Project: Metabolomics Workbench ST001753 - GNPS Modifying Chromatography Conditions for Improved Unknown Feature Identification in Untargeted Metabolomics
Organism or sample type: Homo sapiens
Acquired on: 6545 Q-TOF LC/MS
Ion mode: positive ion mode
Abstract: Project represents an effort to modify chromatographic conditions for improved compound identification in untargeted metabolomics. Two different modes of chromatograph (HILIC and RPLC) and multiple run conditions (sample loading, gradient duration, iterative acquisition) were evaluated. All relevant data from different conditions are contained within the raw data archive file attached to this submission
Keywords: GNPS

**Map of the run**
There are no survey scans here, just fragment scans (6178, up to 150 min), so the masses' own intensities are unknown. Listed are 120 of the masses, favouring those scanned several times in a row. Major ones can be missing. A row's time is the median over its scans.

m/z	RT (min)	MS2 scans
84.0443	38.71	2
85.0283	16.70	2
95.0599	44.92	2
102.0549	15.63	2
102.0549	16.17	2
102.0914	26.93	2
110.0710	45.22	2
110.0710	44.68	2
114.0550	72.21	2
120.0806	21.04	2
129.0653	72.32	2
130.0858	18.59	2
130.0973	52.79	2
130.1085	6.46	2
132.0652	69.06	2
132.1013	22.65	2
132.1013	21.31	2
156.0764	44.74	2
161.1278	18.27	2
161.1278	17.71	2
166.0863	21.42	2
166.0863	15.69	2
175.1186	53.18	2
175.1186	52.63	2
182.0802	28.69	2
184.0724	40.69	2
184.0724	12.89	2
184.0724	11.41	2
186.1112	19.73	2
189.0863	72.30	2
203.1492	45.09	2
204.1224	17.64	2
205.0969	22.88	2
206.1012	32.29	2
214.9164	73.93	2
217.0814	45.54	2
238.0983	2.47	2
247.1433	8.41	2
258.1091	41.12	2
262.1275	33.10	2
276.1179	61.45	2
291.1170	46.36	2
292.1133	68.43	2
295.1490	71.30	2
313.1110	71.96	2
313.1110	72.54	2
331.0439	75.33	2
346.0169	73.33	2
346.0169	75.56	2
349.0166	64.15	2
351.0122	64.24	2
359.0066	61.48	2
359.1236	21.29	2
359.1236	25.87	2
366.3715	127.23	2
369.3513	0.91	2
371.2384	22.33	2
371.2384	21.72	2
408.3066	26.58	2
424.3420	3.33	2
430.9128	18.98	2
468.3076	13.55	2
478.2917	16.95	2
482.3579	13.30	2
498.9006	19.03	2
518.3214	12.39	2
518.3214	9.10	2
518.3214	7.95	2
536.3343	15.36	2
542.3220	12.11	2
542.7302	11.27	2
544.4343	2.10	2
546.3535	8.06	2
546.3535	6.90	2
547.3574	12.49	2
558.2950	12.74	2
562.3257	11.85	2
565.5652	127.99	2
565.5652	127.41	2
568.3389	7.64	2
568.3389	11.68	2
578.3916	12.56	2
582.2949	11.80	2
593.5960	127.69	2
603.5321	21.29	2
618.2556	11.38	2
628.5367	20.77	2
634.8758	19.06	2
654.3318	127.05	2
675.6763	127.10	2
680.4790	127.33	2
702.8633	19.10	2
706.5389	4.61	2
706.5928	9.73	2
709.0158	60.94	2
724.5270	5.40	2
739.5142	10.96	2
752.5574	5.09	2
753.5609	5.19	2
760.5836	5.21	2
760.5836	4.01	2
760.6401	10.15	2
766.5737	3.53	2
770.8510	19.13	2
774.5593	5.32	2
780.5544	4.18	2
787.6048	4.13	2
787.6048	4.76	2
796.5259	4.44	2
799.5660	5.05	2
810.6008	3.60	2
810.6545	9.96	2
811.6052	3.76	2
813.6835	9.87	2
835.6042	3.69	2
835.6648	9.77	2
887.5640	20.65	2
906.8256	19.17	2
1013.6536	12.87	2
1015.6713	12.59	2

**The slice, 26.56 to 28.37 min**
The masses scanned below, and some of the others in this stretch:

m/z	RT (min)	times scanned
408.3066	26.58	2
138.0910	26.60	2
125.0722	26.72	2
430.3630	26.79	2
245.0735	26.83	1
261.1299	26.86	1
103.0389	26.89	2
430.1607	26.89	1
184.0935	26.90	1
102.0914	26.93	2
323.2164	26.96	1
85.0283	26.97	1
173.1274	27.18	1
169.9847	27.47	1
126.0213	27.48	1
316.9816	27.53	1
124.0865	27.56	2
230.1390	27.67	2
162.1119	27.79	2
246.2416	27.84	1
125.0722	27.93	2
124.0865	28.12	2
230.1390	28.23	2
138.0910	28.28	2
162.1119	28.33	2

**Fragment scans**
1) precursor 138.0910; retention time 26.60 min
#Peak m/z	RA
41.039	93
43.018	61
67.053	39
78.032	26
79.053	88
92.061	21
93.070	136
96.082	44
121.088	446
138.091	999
The ion is C8H12NO+.
Peak formulas, by exact mass:
  m/z 138.091 precursor
  m/z 121.088 C8H11N+•
  m/z 93.070 C7H9+ loss of CH3NO
  m/z 79.053 C6H7+ loss of C2H5NO
  m/z 67.053 C5H7+ loss of C3H5NO
  m/z 43.018 C2H3O+ loss of C6H9N
  m/z 41.039 C3H5+ loss of C5H7NO
Structure candidates, most likely first:
  0.05 2,4,5-trimethyl-1-oxidopyridin-1-ium, Cc1cc(C)[n+]([O-])cc1C as [M+H]+
  0.05 1-hydroxy-2,3,4-trimethylpyridin-1-ium, Cc1cc[n+](O)c(C)c1C as [M]+
  0.04 2,4,6-Trimethylpyridine 1-oxide, Cc1cc(C)[n+]([O-])c(C)c1 as [M+H]+
  0.86 not listed

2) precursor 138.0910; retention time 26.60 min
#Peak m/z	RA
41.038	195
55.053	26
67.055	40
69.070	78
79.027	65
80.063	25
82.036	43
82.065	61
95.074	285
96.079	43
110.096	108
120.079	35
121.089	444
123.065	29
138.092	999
Likely formula C8H11NO ([M+H]+, ion C8H12NO+).
Peak formulas, by exact mass:
  m/z 138.092 precursor
  m/z 121.089 C8H11N+•
  m/z 110.096 C7H12N+ loss of CO
  m/z 82.065 C5H8N+ loss of C3H4O
  m/z 69.070 C5H9+ loss of C3H3NO
  m/z 67.055 C5H7+ loss of C3H5NO
  m/z 55.053 C4H7+ loss of C4H5NO
  m/z 41.038 C3H5+ loss of C5H7NO
Structure candidates, most likely first:
  0.25 2,4,6-Trimethylpyridine 1-oxide, Cc1cc(C)[n+]([O-])c(C)c1 as [M+H]+
  0.13 1-hydroxy-2,4,5-trimethylpyridin-1-ium, Cc1cc(C)[n+](O)cc1C as [M]+
  0.09 1-hydroxy-2,3,6-trimethylpyridin-1-ium, Cc1ccc(C)[n+](O)c1C as [M]+
  0.07 1-hydroxy-2,3,4-trimethylpyridin-1-ium, Cc1cc[n+](O)c(C)c1C as [M]+
  0.04 2,3,5-trimethyl-1-oxidopyridin-1-ium, Cc1cc(C)c(C)[n+]([O-])c1 as [M+H]+
  0.42 not listed

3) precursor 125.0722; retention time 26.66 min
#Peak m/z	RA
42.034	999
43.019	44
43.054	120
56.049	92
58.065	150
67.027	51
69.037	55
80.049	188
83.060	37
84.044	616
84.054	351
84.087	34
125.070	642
The ion is C6H9N2O+.
Peak formulas, by exact mass:
  m/z 125.070 precursor
  m/z 84.044 C4H6NO+ loss of C2H3N
  m/z 80.049 C5H6N+ loss of CH3NO
  m/z 58.065 C3H8N+ loss of C3HNO
  m/z 56.049 C3H6N+ loss of C3H3NO
  m/z 43.054 C3H7+ loss of C3H2N2O
  m/z 42.034 C2H4N+ loss of C4H5NO

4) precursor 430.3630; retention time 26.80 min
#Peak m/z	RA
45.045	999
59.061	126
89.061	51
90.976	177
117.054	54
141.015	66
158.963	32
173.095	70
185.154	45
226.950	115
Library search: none. Candidate ion formulas, none certain: C23H48N3O4+, score 0.14. Fragments with one fitting formula: 117.054 C5H9O3+.

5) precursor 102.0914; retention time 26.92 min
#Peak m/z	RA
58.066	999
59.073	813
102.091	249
[M]+ of C5H12NO; probably Glycine betaine aldehyde, C[N+](C)(C)CC=O or a near isomer.
Peak formulas, by exact mass:
  m/z 102.091 precursor
  m/z 58.066 C3H8N+ loss of C2H4O
Structure candidates for C5H12NO [M]+, most likely first:
  0.47 Glycine betaine aldehyde, C[N+](C)(C)CC=O
  0.53 not listed

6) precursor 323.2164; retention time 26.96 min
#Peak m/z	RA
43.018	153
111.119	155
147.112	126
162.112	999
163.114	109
Possibly a dimer of the ion at 162.112. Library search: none. Candidate ion formulas, none certain: C14H31N2O6+, score 0.36. Fragments with one fitting formula: 147.112 C6H15N2O2+, 43.018 C2H3O+.

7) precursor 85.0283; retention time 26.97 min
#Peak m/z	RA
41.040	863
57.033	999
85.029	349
Likely formula C4H4O2 ([M+H]+, ion C4H5O2+).
Peak formulas, by exact mass:
  m/z 57.033 C3H5O+ loss of CO
Structure candidates for C4H4O2 [M+H]+, most likely first:
  0.36 2(5H)-Furanone, O=C1C=CCO1
  0.64 not listed

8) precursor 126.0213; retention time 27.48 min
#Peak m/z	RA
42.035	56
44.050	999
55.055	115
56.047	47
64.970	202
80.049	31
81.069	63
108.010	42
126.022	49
Likely Taurine, NCCS(=O)(=O)O (C2H7NO3S, [M+H]+). Class: Organic sulfonic acids and derivatives.
Peak formulas, by exact mass:
  m/z 126.022 precursor
  m/z 108.010 C2H6NO2S+ loss of H2O
  m/z 64.970 HO2S+ loss of C2H7NO
  m/z 44.050 C2H6N+ loss of H2O3S
  m/z 42.035 C2H4N+
Structure candidates for C2H7NO3S [M+H]+, most likely first:
  0.79 Taurine, NCCS(=O)(=O)O
  0.21 not listed

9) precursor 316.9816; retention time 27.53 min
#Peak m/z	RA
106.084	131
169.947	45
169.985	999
Likely inorganic or metal-containing ion.

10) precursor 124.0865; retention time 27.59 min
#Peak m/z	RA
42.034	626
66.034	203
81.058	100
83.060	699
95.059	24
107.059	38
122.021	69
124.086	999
The ion is C6H10N3+.
Peak formulas, by exact mass:
  m/z 124.086 precursor
  m/z 83.060 C4H7N2+ loss of C2H3N
  m/z 66.034 C4H4N+ loss of C2H6N2
  m/z 42.034 C2H4N+ loss of C4H6N2

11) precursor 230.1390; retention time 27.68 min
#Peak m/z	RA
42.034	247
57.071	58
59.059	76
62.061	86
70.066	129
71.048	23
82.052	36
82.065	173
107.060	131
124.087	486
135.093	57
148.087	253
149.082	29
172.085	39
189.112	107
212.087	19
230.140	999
The ion is C12H16N5+. Class: Diazines.
Peak formulas, by exact mass:
  m/z 230.140 precursor
  m/z 189.112 C10H13N4+ loss of C2H3N
  m/z 149.082 C7H9N4+ loss of C5H7N
  m/z 148.087 C8H10N3+ loss of C4H6N2
  m/z 124.087 C6H10N3+
  m/z 107.060 C6H7N2+
  m/z 82.065 C5H8N+
  m/z 42.034 C2H4N+

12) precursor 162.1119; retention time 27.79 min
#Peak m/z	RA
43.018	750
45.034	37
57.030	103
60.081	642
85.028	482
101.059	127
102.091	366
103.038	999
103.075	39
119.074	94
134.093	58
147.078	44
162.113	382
The ion is C7H16NO3+. Class: Organonitrogen compounds.
Peak formulas, by exact mass:
  m/z 162.113 precursor
  m/z 103.038 C4H7O3+ loss of C3H9N
  m/z 102.091 C5H12NO+ loss of C2H4O2
  m/z 101.059 C5H9O2+ loss of C2H7NO
  m/z 85.028 C4H5O2+
  m/z 60.081 C3H10N+
  m/z 43.018 C2H3O+

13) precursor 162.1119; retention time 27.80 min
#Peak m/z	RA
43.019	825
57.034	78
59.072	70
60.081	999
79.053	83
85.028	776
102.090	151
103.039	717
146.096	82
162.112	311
The ion is C7H16NO3+. Class: Organonitrogen compounds.
Peak formulas, by exact mass:
  m/z 162.112 precursor
  m/z 103.039 C4H7O3+ loss of C3H9N
  m/z 102.090 C5H12NO+ loss of C2H4O2
  m/z 85.028 C4H5O2+
  m/z 60.081 C3H10N+
  m/z 57.034 C3H5O+
  m/z 43.019 C2H3O+

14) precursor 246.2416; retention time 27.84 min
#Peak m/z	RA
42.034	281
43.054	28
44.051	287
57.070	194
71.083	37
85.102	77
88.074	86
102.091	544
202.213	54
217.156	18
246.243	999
Likely formula C14H31NO2 ([M+H]+, ion C14H32NO2+).
Peak formulas, by exact mass:
  m/z 246.243 precursor
  m/z 102.091 C5H12NO+
  m/z 85.102 C6H13+
  m/z 57.070 C4H9+
  m/z 43.054 C3H7+
  m/z 42.034 C2H4N+
Structure candidates, most likely first:
  0.34 2-[decyl(2-hydroxyethyl)amino]ethanol, CCCCCCCCCCN(CCO)CCO as [M+H]+
  0.04 2-[2-hydroxyethyl(2-propylheptyl)amino]ethanol, CCCCCC(CCC)CN(CCO)CCO as [M+H]+
  0.03 Myristic acid, CCCCCCCCCCCCCC(=O)O as [M+NH4]+
  0.59 not listed

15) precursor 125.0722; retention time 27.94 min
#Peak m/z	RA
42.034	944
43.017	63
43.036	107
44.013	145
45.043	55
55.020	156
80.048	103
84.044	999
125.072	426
The ion is C6H9N2O+.
Peak formulas, by exact mass:
  m/z 125.072 precursor
  m/z 84.044 C4H6NO+ loss of C2H3N
  m/z 44.013 CH2NO+ loss of C5H7N
  m/z 43.017 C2H3O+ loss of C4H6N2
  m/z 42.034 C2H4N+ loss of C4H5NO

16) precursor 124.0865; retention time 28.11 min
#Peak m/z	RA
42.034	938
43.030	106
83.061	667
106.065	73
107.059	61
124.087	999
The ion is C6H10N3+.
Peak formulas, by exact mass:
  m/z 124.087 precursor
  m/z 83.061 C4H7N2+ loss of C2H3N
  m/z 42.034 C2H4N+ loss of C4H6N2

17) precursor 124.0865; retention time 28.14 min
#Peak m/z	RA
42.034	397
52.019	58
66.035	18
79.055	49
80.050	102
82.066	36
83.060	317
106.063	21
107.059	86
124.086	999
The ion is C6H10N3+.
Peak formulas, by exact mass:
  m/z 124.086 precursor
  m/z 83.060 C4H7N2+ loss of C2H3N
  m/z 80.050 C5H6N+ loss of CH4N2
  m/z 52.019 C3H2N+ loss of C3H8N2
  m/z 42.034 C2H4N+ loss of C4H6N2

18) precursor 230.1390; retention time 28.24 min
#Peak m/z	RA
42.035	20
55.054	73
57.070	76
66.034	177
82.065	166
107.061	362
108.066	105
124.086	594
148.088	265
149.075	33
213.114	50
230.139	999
The ion is C12H16N5+. Class: Diazines.
Peak formulas, by exact mass:
  m/z 230.139 precursor
  m/z 213.114 C12H13N4+ loss of NH3
  m/z 124.086 C6H10N3+
  m/z 107.061 C6H7N2+
  m/z 82.065 C5H8N+
  m/z 66.034 C4H4N+
  m/z 57.070 C4H9+
  m/z 55.054 C4H7+

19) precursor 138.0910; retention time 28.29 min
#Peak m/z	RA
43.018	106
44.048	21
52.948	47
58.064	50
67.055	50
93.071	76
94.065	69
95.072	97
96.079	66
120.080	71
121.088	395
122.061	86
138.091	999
The ion is C8H12NO+.
Peak formulas, by exact mass:
  m/z 138.091 precursor
  m/z 121.088 C8H11N+•
  m/z 120.080 C8H10N+ loss of H2O
  m/z 94.065 C6H8N+ loss of C2H4O
  m/z 43.018 C2H3O+ loss of C6H9N
Structure candidates, most likely first:
  0.17 2,4,6-Trimethylpyridine 1-oxide, Cc1cc(C)[n+]([O-])c(C)c1 as [M+H]+
  0.09 1-hydroxy-3,4,5-trimethylpyridin-1-ium, Cc1c[n+](O)cc(C)c1C as [M]+
  0.09 1-hydroxy-2,3,4-trimethylpyridin-1-ium, Cc1cc[n+](O)c(C)c1C as [M]+
  0.08 1-hydroxy-2,3,6-trimethylpyridin-1-ium, Cc1ccc(C)[n+](O)c1C as [M]+
  0.04 2,4,5-trimethyl-1-oxidopyridin-1-ium, Cc1cc(C)[n+]([O-])cc1C as [M+H]+
  0.53 not listed

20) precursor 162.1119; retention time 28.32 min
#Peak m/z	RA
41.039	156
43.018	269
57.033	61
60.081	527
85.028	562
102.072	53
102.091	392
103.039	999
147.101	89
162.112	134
The ion is C7H16NO3+. Class: Organonitrogen compounds.
Peak formulas, by exact mass:
  m/z 162.112 precursor
  m/z 103.039 C4H7O3+ loss of C3H9N
  m/z 102.091 C5H12NO+ loss of C2H4O2
  m/z 85.028 C4H5O2+
  m/z 60.081 C3H10N+
  m/z 57.033 C3H5O+
  m/z 43.018 C2H3O+
  m/z 41.039 C3H5+

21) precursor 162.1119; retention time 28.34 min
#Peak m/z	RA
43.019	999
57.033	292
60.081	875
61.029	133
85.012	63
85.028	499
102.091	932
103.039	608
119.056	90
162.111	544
The ion is C7H16NO3+. Class: Organonitrogen compounds.
Peak formulas, by exact mass:
  m/z 162.111 precursor
  m/z 103.039 C4H7O3+ loss of C3H9N
  m/z 102.091 C5H12NO+ loss of C2H4O2
  m/z 85.028 C4H5O2+
  m/z 61.029 C2H5O2+
  m/z 60.081 C3H10N+
  m/z 57.033 C3H5O+
  m/z 43.019 C2H3O+

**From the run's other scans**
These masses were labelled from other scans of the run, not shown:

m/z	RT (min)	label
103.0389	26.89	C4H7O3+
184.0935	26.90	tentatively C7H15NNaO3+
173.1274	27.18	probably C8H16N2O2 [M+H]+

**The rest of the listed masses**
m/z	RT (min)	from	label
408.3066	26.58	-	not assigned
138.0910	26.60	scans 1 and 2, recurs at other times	probably C8H11NO [M+H]+ (perhaps background, or a peak's tail)
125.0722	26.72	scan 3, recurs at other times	C6H9N2O+ (perhaps background, or a peak's tail)
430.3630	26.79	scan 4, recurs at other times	not assigned (perhaps background, or a peak's tail)
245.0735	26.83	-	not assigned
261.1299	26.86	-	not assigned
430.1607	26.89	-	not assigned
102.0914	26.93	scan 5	likely Glycine betaine aldehyde or an isomer, C5H12NO [M]+
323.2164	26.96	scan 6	not assigned
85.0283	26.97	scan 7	probably C4H4O2 [M+H]+
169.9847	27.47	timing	probably [M+2Na-H]+ of the molecule that gives 126.0213 (likely Taurine)
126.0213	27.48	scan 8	likely Taurine, C2H7NO3S [M+H]+
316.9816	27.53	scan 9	probably an inorganic or metal-containing ion
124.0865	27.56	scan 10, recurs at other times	C6H10N3+ (perhaps background, or a peak's tail)
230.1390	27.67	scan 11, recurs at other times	C12H16N5+ (perhaps background, or a peak's tail)
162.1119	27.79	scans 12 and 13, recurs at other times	C7H16NO3+ (perhaps background, or a peak's tail)
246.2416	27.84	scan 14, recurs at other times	probably C14H31NO2 [M+H]+ (perhaps background, or a peak's tail)
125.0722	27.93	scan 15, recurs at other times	C6H9N2O+ (perhaps background, or a peak's tail)
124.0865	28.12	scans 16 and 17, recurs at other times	C6H10N3+ (perhaps background, or a peak's tail)
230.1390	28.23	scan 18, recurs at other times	C12H16N5+ (perhaps background, or a peak's tail)
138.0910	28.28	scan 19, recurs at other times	C8H12NO+ (perhaps background, or a peak's tail)
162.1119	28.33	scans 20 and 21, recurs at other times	C7H16NO3+ (perhaps background, or a peak's tail)

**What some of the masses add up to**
- At 27.48 min, 2 masses probably come from one molecule, likely Taurine (C2H7NO3S): 126.0213 [M+H]+ and 169.9847 [M+2Na-H]+.